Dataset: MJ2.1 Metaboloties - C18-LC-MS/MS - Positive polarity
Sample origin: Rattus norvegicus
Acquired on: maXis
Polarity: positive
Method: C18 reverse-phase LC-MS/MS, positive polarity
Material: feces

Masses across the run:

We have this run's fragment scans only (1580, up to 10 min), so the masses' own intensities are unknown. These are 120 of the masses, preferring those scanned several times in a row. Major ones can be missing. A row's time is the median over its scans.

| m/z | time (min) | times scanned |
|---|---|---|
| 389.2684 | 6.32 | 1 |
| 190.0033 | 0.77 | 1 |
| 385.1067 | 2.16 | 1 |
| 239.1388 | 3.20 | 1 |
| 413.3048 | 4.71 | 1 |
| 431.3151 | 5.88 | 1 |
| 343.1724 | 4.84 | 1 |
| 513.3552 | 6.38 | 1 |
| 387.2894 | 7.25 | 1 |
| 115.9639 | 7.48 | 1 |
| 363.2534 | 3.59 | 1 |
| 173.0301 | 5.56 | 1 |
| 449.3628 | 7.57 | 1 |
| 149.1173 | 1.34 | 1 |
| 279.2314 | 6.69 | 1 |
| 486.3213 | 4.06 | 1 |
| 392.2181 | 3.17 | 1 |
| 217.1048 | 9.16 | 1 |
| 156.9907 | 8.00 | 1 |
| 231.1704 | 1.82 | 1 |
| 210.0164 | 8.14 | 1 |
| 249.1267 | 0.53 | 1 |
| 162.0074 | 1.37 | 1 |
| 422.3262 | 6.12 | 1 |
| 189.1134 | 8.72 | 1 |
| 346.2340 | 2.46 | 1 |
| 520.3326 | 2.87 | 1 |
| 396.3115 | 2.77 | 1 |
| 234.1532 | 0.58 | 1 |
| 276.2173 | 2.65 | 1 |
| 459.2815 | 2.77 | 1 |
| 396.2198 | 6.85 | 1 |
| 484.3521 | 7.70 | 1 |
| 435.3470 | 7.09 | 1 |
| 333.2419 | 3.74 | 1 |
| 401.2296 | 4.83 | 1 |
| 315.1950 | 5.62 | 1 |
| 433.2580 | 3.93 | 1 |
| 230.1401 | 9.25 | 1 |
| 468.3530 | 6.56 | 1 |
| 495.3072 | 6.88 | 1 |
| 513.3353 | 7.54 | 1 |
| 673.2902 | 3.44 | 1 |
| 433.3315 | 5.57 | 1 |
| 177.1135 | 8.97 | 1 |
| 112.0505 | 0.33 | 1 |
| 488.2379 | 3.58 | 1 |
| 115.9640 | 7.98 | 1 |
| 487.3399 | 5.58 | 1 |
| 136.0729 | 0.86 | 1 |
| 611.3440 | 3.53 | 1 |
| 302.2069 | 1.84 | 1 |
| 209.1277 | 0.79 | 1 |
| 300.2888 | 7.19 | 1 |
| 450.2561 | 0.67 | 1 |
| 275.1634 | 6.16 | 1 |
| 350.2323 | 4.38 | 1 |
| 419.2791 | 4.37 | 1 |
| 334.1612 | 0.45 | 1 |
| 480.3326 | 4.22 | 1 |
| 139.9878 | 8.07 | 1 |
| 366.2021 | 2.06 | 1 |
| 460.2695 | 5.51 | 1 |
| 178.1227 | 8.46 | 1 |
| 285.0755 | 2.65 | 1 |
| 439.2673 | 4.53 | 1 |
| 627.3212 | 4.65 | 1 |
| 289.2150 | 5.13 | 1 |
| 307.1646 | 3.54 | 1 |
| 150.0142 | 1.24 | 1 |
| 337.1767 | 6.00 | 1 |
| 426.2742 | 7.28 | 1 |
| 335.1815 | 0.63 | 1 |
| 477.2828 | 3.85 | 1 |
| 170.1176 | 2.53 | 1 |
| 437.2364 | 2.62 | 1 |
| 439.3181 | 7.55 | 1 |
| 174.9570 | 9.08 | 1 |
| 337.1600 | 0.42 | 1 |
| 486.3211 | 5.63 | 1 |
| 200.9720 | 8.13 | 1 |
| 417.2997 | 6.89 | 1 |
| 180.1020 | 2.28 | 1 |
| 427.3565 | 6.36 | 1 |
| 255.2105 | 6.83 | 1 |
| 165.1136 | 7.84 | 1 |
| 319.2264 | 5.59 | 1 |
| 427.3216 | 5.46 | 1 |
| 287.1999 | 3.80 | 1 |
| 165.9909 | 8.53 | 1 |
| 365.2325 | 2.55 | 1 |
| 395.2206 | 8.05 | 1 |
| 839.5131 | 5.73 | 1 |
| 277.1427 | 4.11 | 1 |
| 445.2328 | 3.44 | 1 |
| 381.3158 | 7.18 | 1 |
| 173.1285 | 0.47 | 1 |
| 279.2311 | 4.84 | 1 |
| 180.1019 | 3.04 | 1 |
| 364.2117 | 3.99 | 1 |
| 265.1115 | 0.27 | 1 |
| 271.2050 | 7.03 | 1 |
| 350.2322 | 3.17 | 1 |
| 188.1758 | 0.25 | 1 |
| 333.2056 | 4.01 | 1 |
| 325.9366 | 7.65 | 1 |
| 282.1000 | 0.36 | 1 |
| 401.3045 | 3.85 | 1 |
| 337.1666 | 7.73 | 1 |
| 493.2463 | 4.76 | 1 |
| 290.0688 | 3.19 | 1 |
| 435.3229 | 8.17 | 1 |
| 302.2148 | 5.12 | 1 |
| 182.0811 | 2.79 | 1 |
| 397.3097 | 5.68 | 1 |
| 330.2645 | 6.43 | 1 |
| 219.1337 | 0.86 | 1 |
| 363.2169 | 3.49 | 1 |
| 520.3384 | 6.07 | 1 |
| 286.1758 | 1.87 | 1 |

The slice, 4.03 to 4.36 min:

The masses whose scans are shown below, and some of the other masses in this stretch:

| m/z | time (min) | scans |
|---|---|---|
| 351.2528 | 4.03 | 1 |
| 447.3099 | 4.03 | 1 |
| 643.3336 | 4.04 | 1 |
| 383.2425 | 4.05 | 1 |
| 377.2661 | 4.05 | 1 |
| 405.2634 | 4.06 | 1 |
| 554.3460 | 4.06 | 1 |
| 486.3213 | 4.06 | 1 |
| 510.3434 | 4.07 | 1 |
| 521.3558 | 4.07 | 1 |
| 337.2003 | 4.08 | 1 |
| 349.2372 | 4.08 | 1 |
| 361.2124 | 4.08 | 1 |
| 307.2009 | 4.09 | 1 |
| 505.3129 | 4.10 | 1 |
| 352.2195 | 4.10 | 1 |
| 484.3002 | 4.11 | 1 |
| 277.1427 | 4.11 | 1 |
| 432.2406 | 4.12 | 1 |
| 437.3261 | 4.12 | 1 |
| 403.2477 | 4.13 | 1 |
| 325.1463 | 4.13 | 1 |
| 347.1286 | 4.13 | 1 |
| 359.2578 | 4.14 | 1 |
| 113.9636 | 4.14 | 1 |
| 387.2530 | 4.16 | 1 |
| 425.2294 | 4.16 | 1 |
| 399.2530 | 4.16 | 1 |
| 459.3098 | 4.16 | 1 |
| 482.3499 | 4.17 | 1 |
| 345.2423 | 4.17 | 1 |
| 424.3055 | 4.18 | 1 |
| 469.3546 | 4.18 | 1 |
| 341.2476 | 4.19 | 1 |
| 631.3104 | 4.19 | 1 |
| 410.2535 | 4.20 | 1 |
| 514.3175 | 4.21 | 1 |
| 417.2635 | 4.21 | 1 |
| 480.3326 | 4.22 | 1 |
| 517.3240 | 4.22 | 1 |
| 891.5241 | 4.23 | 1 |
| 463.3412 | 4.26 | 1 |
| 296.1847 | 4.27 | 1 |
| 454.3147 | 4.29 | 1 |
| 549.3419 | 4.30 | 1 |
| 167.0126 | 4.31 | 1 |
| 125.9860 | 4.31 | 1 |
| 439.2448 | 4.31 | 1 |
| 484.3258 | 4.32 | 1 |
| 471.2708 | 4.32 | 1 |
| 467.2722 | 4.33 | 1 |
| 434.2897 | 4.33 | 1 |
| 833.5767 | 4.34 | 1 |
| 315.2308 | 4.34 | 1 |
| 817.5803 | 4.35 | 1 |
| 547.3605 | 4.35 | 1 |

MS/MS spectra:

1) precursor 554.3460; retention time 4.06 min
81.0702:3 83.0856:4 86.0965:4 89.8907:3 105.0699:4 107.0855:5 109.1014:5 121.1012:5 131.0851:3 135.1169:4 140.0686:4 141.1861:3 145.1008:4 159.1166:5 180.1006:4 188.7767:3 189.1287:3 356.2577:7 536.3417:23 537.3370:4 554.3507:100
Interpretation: Small ions: 159.1166 C12H15+, 145.1008 C11H13+, 135.1169 C10H15+, 131.0851 C10H11+, 121.1012 C9H13+, 109.1014 C8H13+, 107.0855 C8H11+, 105.0699 C8H9+, 86.0965 C5H12N+, 83.0856 C6H11+, 81.0702 C6H9+. Formula: undetermined. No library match.

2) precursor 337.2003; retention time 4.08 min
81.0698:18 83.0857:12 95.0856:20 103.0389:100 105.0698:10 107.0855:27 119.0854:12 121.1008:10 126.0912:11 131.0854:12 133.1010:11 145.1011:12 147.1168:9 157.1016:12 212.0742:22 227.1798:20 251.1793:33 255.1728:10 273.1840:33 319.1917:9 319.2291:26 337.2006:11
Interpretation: Tentative composition C19H29O5+.
Annotated peaks:
m/z 337.2006 C19H29O5+ precursor
m/z 319.1917 C19H27O4+ (H2O lost)
m/z 273.1840 C18H25O2+ (CH2O2 + H2O lost)
m/z 227.1798 C17H23+
m/z 157.1016 C12H13+
m/z 147.1168 C11H15+
m/z 145.1011 C11H13+
m/z 133.1010 C10H13+
m/z 131.0854 C10H11+
m/z 121.1008 C9H13+
m/z 119.0854 C9H11+
m/z 107.0855 C8H11+
m/z 105.0698 C8H9+
m/z 103.0389 C4H7O3+
m/z 95.0856 C7H11+
m/z 83.0857 C6H11+
m/z 81.0698 C6H9+

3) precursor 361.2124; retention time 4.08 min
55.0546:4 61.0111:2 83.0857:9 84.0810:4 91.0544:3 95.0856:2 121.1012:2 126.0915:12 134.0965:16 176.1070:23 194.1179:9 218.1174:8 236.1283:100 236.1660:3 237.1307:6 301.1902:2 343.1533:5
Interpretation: Tentative composition C20H29N2O4+. This scan alone may not settle the call.
Annotated peaks:
m/z 236.1283 C13H18NO3+
m/z 218.1174 C13H16NO2+
m/z 194.1179 C11H16NO2+
m/z 176.1070 C11H14NO+
m/z 134.0965 C9H12N+
m/z 126.0915 C7H12NO+
m/z 83.0857 C6H11+
m/z 55.0546 C4H7+

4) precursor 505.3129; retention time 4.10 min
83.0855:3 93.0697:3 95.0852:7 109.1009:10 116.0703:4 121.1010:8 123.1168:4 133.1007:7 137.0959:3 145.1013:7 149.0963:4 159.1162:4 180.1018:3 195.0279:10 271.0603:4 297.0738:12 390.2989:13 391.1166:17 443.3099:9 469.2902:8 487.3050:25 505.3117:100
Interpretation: Tentative composition C27H46NaO7+.
Annotated peaks:
m/z 505.3117 C27H46NaO7+ precursor
m/z 487.3050 C27H44NaO6+ (H2O lost)
m/z 195.0279 C9H7O5+
m/z 159.1162 C12H15+
m/z 149.0963 C10H13O+
m/z 145.1013 C11H13+
m/z 137.0959 C9H13O+
m/z 133.1007 C10H13+
m/z 123.1168 C9H15+
m/z 121.1010 C9H13+
m/z 109.1009 C8H13+
m/z 95.0852 C7H11+
m/z 93.0697 C7H9+
m/z 83.0855 C6H11+

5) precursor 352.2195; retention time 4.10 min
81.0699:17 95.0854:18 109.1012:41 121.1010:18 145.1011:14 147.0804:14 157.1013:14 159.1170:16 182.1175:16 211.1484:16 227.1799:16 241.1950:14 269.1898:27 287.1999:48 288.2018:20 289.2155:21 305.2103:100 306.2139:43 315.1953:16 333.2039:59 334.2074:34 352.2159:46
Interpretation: Small ions: 145.1011 C11H13+, 121.1010 C9H13+, 109.1012 C8H13+, 95.0854 C7H11+, 81.0699 C6H9+. Formula: undetermined. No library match.

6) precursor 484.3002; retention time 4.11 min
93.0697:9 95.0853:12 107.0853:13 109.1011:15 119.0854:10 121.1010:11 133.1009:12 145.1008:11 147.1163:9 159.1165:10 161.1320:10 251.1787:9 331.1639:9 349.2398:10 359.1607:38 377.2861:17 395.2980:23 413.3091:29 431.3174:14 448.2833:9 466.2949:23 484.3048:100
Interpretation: Small ions: 161.1320 C12H17+, 159.1165 C12H15+, 147.1163 C11H15+, 145.1008 C11H13+, 133.1009 C10H13+, 121.1010 C9H13+, 119.0854 C9H11+, 109.1011 C8H13+, 107.0853 C8H11+, 95.0853 C7H11+, 93.0697 C7H9+. Formula: undetermined. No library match.

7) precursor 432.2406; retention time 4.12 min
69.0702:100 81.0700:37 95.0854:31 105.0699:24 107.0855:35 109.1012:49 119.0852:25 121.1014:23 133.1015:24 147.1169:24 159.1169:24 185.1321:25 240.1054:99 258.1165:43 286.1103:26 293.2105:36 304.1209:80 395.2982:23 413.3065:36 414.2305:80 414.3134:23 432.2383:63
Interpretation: Mass differences fit H2O to 414.2305. Formula candidates: C21H38NO6S+, score 0.86. The first would be C21H37NO6S as [M+H]+. Under C21H38NO6S+: assigned ions: 414.2305 C21H36NO5S+, 304.1209 C13H22NO5S+, 293.2105 C18H29O3+, 286.1103 C13H20NO4S+, 258.1165 C12H20NO3S+, 240.1054 C12H18NO2S+, 185.1321 C14H17+, 159.1169 C12H15+, 147.1169 C11H15+, 133.1015 C10H13+, 121.1014 C9H13+, 119.0852 C9H11+, 109.1012 C8H13+, 107.0855 C8H11+, 105.0699 C8H9+, 95.0854 C7H11+, 81.0700 C6H9+, 69.0702 C5H9+. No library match.

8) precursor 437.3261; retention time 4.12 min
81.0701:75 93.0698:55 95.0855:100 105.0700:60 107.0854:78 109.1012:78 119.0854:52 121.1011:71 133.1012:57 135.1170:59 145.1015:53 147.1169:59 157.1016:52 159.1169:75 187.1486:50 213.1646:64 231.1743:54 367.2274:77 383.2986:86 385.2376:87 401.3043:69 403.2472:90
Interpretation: Tentative composition C26H45O5+.
Annotated peaks:
m/z 401.3043 C26H41O3+ (2 H2O lost)
m/z 231.1743 C16H23O+
m/z 213.1646 C16H21+
m/z 187.1486 C14H19+
m/z 159.1169 C12H15+
m/z 157.1016 C12H13+
m/z 147.1169 C11H15+
m/z 145.1015 C11H13+
m/z 135.1170 C10H15+
m/z 133.1012 C10H13+
m/z 121.1011 C9H13+
m/z 119.0854 C9H11+
m/z 109.1012 C8H13+
m/z 107.0854 C8H11+
m/z 105.0700 C8H9+
m/z 95.0855 C7H11+
m/z 93.0698 C7H9+
m/z 81.0701 C6H9+
Possible structures for C26H44O5 [M+H]+ (probability):
CCC1C(O)C2C(CC(O)C3(C)C(C(C)CCC(=O)O)CCC23)C2(C)CCC(O)CC12, p=6%
CCC1C(O)C2C3CCC(C(C)CCC(=O)O)C3(C)CC(O)C2C2(C)CCC(O)CC12, p=4%
not listed, p=90%

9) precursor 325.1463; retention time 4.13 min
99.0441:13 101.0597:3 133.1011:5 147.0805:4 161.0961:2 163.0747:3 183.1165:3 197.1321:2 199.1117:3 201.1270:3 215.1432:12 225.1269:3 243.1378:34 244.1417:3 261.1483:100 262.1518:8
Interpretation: Small ions: 133.1011 C10H13+, 99.0441 C5H7O2+. Formula candidates: C17H25O4S+, score 0.28. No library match.

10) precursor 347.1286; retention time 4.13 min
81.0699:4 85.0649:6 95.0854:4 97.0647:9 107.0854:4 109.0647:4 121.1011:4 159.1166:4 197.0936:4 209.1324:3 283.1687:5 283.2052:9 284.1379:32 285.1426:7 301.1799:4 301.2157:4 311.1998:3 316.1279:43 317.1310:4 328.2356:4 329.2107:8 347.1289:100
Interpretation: Small ions: 159.1166 C12H15+, 121.1011 C9H13+, 107.0854 C8H11+, 95.0854 C7H11+, 85.0649 C5H9O+, 81.0699 C6H9+. Formula: undetermined. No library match.

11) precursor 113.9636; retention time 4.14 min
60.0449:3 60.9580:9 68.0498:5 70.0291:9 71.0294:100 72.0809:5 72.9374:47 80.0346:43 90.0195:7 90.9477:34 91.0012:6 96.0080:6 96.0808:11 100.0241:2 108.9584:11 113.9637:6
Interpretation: Formula: undetermined. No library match.

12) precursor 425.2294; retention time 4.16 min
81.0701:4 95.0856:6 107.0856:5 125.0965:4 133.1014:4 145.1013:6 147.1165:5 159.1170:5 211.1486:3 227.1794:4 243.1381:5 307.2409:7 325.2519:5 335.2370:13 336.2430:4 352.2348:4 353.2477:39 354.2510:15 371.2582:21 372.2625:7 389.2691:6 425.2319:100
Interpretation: Tentatively Dehydrocholic acid, CC(CCC(=O)O)C1CCC2C3C(=O)CC4CC(=O)CCC4(C)C3CC(=O)C12C or a related isomer (C24H34O5, [M+Na]+).
Annotated peaks:
m/z 425.2319 C24H34NaO5+ precursor
m/z 243.1381 C16H19O2+
m/z 227.1794 C17H23+
m/z 211.1486 C16H19+
m/z 159.1170 C12H15+
m/z 147.1165 C11H15+
m/z 145.1013 C11H13+
m/z 133.1014 C10H13+
m/z 125.0965 C8H13O+
m/z 107.0856 C8H11+
m/z 95.0856 C7H11+
m/z 81.0701 C6H9+
Possible structures for C24H34O5 [M+Na]+ (probability):
Dehydrocholic acid, CC(CCC(=O)O)C1CCC2C3C(=O)CC4CC(=O)CCC4(C)C3CC(=O)C12C, p=11%
Telocinobufagin, CC12CCC(O)CC1(O)CCC1C2CCC2(C)C(c3ccc(=O)oc3)CCC12O, p=8%
Gamabufotalin, CC12CCC(O)CC1CCC1C2C(O)CC2(C)C(c3ccc(=O)oc3)CCC12O, p=8%
12alpha-hydroxybufalin, CC12CCC(O)CC1CCC1C2CC(O)C2(C)C(c3ccc(=O)oc3)CCC12O, p=6%
Bufogenin B, CC12CCC(O)CC1CCC1C2CCC2(C)C(c3ccc(=O)oc3)C(O)CC12O, p=5%
not listed, p=62%

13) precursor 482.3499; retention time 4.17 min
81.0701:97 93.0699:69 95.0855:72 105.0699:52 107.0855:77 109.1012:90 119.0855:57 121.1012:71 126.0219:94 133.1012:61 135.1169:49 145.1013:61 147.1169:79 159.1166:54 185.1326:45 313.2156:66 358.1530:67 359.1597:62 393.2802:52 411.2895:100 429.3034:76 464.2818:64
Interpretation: Tentative composition C27H48NO6+. This scan alone may not settle the call.
Annotated peaks:
m/z 411.2895 C27H39O3+
m/z 393.2802 C27H37O2+
m/z 185.1326 C14H17+
m/z 159.1166 C12H15+
m/z 147.1169 C11H15+
m/z 145.1013 C11H13+
m/z 135.1169 C10H15+
m/z 133.1012 C10H13+
m/z 121.1012 C9H13+
m/z 119.0855 C9H11+
m/z 109.1012 C8H13+
m/z 107.0855 C8H11+
m/z 105.0699 C8H9+
m/z 95.0855 C7H11+
m/z 93.0699 C7H9+
m/z 81.0701 C6H9+

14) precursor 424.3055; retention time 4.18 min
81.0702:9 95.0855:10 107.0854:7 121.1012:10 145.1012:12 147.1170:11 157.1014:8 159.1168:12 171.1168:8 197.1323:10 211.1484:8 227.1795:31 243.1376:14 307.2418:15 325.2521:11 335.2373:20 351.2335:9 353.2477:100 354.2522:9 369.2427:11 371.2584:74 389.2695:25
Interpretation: [M+NH4]+ of C24H38O5; probably CC(CCC(=O)O)C1CCC2C3C(=O)C(O)C4CC(O)CCC4(C)C3CCC12C or a near isomer. Class: Steroids and steroid derivatives.
Annotated peaks:
m/z 389.2695 C24H37O4+ (H2O + NH3 lost)
m/z 371.2584 C24H35O3+ (2 H2O + NH3 lost)
m/z 353.2477 C24H33O2+
m/z 335.2373 C24H31O+
m/z 325.2521 C23H33O+
m/z 307.2418 C23H31+
m/z 227.1795 C17H23+
m/z 211.1484 C16H19+
m/z 197.1323 C15H17+
m/z 171.1168 C13H15+
m/z 159.1168 C12H15+
m/z 157.1014 C12H13+
m/z 147.1170 C11H15+
m/z 145.1012 C11H13+
m/z 121.1012 C9H13+
m/z 107.0854 C8H11+
m/z 95.0855 C7H11+
m/z 81.0702 C6H9+
Possible structures for C24H38O5 [M+NH4]+ (probability):
CC(CCC(=O)O)C1CCC2C3C(=O)C(O)C4CC(O)CCC4(C)C3CCC12C, p=14%
not listed, p=86%

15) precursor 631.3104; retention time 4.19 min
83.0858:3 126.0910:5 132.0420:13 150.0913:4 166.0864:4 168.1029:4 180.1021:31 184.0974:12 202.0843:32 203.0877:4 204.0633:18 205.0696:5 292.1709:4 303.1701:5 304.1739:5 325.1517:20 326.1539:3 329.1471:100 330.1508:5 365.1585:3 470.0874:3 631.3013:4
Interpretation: Tentative composition C33H44N4NaO7+.
Annotated peaks:
m/z 303.1701 C17H23N2O3+
m/z 292.1709 C20H22NO+
m/z 204.0633 C9H11NNaO3+
m/z 202.0843 C10H13NNaO2+
m/z 184.0974 C9H14NO3+
m/z 180.1021 C10H14NO2+
m/z 132.0420 C6H7NNaO+
m/z 126.0910 C7H12NO+
Possible structures for C33H44N4O7 [M+Na]+ (probability):
CCC1=C(C)C(Cc2[nH]c(Cc3[nH]c(CC4NC(=O)C(C)=C4CCO)c(C)c3CCC(=O)O)c(CCC(=O)O)c2C)NC1=O, p=25%
not listed, p=75%

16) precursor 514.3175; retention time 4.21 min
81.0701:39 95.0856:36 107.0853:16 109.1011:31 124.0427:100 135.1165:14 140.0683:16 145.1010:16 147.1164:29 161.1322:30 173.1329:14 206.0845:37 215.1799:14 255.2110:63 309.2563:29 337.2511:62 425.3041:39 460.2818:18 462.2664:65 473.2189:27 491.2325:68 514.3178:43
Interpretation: Small ions: 173.1329 C13H17+, 161.1322 C12H17+, 147.1164 C11H15+, 145.1010 C11H13+, 135.1165 C10H15+, 109.1011 C8H13+, 107.0853 C8H11+, 95.0856 C7H11+, 81.0701 C6H9+. Formula: undetermined. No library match.

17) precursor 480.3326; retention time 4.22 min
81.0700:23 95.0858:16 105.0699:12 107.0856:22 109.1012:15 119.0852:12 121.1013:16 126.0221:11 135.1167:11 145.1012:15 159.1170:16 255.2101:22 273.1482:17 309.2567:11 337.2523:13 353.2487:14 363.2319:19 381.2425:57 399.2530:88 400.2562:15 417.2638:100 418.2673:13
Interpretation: Ion C27H46NO6+, likely [M+NH4]+ of C27H42O6; structure open.
Annotated peaks:
m/z 417.2638 C25H37O5+
m/z 399.2530 C25H35O4+
m/z 381.2425 C25H33O3+
m/z 363.2319 C25H31O2+
m/z 353.2487 C24H33O2+
m/z 337.2523 C24H33O+
m/z 255.2101 C19H27+
m/z 159.1170 C12H15+
m/z 145.1012 C11H13+
m/z 135.1167 C10H15+
m/z 121.1013 C9H13+
m/z 119.0852 C9H11+
m/z 109.1012 C8H13+
m/z 107.0856 C8H11+
m/z 105.0699 C8H9+
m/z 95.0858 C7H11+
m/z 81.0700 C6H9+

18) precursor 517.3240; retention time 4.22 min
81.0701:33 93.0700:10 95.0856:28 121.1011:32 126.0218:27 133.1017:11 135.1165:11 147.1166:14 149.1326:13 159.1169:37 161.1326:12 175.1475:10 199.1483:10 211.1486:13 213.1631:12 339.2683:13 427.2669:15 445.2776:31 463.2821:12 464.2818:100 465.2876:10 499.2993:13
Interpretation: Small ions: 161.1326 C12H17+, 159.1169 C12H15+, 149.1326 C11H17+, 147.1166 C11H15+, 135.1165 C10H15+, 133.1017 C10H13+, 121.1011 C9H13+, 95.0856 C7H11+, 93.0700 C7H9+, 81.0701 C6H9+. Formula: undetermined. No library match.

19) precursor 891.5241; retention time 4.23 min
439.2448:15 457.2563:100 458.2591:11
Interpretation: Tentative composition C50H76NaO12+.
Annotated peaks:
m/z 439.2448 C25H36NaO5+

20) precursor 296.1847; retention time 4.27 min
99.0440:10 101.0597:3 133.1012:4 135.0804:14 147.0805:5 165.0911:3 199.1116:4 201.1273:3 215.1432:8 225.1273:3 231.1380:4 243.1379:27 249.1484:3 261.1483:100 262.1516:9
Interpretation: Tentative composition C16H26NO4+.
Annotated peaks:
m/z 261.1483 C16H21O3+ (H2O + NH3 lost)
m/z 243.1379 C16H19O2+ (2 H2O + NH3 lost)
m/z 215.1432 C15H19O+
m/z 147.0805 C10H11O+
m/z 135.0804 C9H11O+
m/z 99.0440 C5H7O2+

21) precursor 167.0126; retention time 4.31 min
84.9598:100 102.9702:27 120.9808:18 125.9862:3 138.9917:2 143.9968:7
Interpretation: Likely inorganic or metal-containing ion.

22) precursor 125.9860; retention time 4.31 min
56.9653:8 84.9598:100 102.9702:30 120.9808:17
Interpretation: Likely calcium adduct ion: CaC3H4NO2+.

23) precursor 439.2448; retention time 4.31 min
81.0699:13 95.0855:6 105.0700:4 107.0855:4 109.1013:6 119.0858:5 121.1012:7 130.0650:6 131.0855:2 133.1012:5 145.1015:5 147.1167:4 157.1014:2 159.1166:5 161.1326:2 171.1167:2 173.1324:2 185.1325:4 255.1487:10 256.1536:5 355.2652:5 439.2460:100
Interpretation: Small ions: 173.1324 C13H17+, 171.1167 C13H15+, 161.1326 C12H17+, 159.1166 C12H15+, 157.1014 C12H13+, 147.1167 C11H15+, 145.1015 C11H13+, 133.1012 C10H13+, 131.0855 C10H11+, 130.0650 C9H8N+, 121.1012 C9H13+, 119.0858 C9H11+, 109.1013 C8H13+, 107.0855 C8H11+, 105.0700 C8H9+, 95.0855 C7H11+, 81.0699 C6H9+. Formula: undetermined. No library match.

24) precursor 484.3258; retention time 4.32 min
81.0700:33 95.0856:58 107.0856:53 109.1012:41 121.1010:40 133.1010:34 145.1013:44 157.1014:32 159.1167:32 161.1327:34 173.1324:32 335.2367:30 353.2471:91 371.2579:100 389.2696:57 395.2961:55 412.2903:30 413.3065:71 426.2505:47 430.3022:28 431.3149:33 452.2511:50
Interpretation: Small ions: 173.1324 C13H17+, 161.1327 C12H17+, 159.1167 C12H15+, 157.1014 C12H13+, 145.1013 C11H13+, 133.1010 C10H13+, 121.1010 C9H13+, 109.1012 C8H13+, 107.0856 C8H11+, 95.0856 C7H11+, 81.0700 C6H9+. Formula: undetermined. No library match.

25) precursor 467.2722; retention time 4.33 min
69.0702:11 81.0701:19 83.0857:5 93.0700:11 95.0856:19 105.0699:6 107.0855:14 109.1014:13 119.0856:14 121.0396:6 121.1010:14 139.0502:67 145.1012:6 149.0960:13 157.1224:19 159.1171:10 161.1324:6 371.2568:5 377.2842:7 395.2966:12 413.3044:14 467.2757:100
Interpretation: Small ions: 161.1324 C12H17+, 159.1171 C12H15+, 157.1224 C9H17O2+, 145.1012 C11H13+, 139.0502 C6H7N2O2+, 121.1010 C9H13+, 119.0856 C9H11+, 109.1014 C8H13+, 107.0855 C8H11+, 105.0699 C8H9+, 95.0856 C7H11+, 93.0700 C7H9+, 83.0857 C6H11+, 81.0701 C6H9+, 69.0702 C5H9+. Formula candidates: C28H39N2O2S+, score 0.34. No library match.

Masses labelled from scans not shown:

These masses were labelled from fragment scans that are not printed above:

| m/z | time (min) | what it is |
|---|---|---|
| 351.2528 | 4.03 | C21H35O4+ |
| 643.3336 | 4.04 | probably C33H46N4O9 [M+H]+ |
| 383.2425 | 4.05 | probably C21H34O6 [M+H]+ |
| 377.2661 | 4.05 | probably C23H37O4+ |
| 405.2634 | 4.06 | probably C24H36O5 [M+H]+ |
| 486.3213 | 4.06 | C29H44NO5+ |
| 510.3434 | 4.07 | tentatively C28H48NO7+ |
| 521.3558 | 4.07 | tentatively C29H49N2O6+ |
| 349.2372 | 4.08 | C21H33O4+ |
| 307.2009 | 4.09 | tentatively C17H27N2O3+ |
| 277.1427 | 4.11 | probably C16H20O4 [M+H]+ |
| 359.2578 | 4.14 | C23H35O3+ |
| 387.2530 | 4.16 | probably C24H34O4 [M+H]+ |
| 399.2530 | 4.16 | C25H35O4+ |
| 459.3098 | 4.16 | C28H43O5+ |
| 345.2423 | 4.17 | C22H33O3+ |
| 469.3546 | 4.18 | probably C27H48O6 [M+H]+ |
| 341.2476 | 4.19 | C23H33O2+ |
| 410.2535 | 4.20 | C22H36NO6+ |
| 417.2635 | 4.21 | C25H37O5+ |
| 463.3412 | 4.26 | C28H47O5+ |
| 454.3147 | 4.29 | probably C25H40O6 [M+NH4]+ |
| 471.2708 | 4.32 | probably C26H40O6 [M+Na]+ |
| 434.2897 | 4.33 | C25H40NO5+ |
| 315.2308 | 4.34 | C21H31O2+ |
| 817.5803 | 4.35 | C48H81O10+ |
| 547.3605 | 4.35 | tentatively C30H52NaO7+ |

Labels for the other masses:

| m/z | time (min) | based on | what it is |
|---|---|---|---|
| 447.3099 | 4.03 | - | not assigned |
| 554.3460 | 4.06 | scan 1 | not assigned |
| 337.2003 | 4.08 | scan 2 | tentatively C19H29O5+ |
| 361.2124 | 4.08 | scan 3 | tentatively C20H29N2O4+ |
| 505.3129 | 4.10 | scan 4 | tentatively C27H46NaO7+ |
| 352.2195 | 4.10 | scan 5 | not assigned |
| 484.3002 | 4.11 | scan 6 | not assigned |
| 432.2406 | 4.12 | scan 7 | not assigned |
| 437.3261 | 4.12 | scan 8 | tentatively C26H45O5+ |
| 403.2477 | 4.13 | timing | probably [M+H]+ of the molecule that gives 425.2294 (tentatively Dehydrocholic acid or an isomer) |
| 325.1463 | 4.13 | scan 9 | not assigned |
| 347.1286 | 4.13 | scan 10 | not assigned |
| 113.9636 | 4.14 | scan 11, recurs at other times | not assigned (perhaps background, or a peak's tail) |
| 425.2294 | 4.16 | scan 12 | tentatively Dehydrocholic acid or an isomer, C24H34O5 [M+Na]+ |
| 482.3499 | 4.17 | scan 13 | tentatively C27H48NO6+ |
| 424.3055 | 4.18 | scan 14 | likely CC(CCC(=O)O)C1CCC2C3C(=O)C(O)C4CC(O)CCC4(C)C3CCC12C or an isomer, C24H38O5 [M+NH4]+ |
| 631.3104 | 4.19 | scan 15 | tentatively C33H44N4NaO7+ |
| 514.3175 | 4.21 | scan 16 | not assigned |
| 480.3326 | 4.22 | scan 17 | probably C27H42O6 [M+NH4]+ |
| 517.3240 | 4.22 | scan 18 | not assigned |
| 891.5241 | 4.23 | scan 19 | tentatively C50H76NaO12+ |
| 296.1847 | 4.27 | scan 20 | tentatively C16H26NO4+ |
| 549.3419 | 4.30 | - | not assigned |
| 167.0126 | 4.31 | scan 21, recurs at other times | probably an inorganic or metal-containing ion (perhaps background, or a peak's tail) |
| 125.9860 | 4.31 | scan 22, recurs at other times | probably a calcium adduct ion (perhaps background, or a peak's tail) |
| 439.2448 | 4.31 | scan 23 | not assigned |
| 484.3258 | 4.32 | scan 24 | not assigned |
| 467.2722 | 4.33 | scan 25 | not assigned |
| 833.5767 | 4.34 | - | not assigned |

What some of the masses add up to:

- At 4.16 min, 2 masses probably come from one molecule, tentatively Dehydrocholic acid or an isomer (C24H34O5): 425.2294 [M+Na]+ and 403.2477 [M+H]+.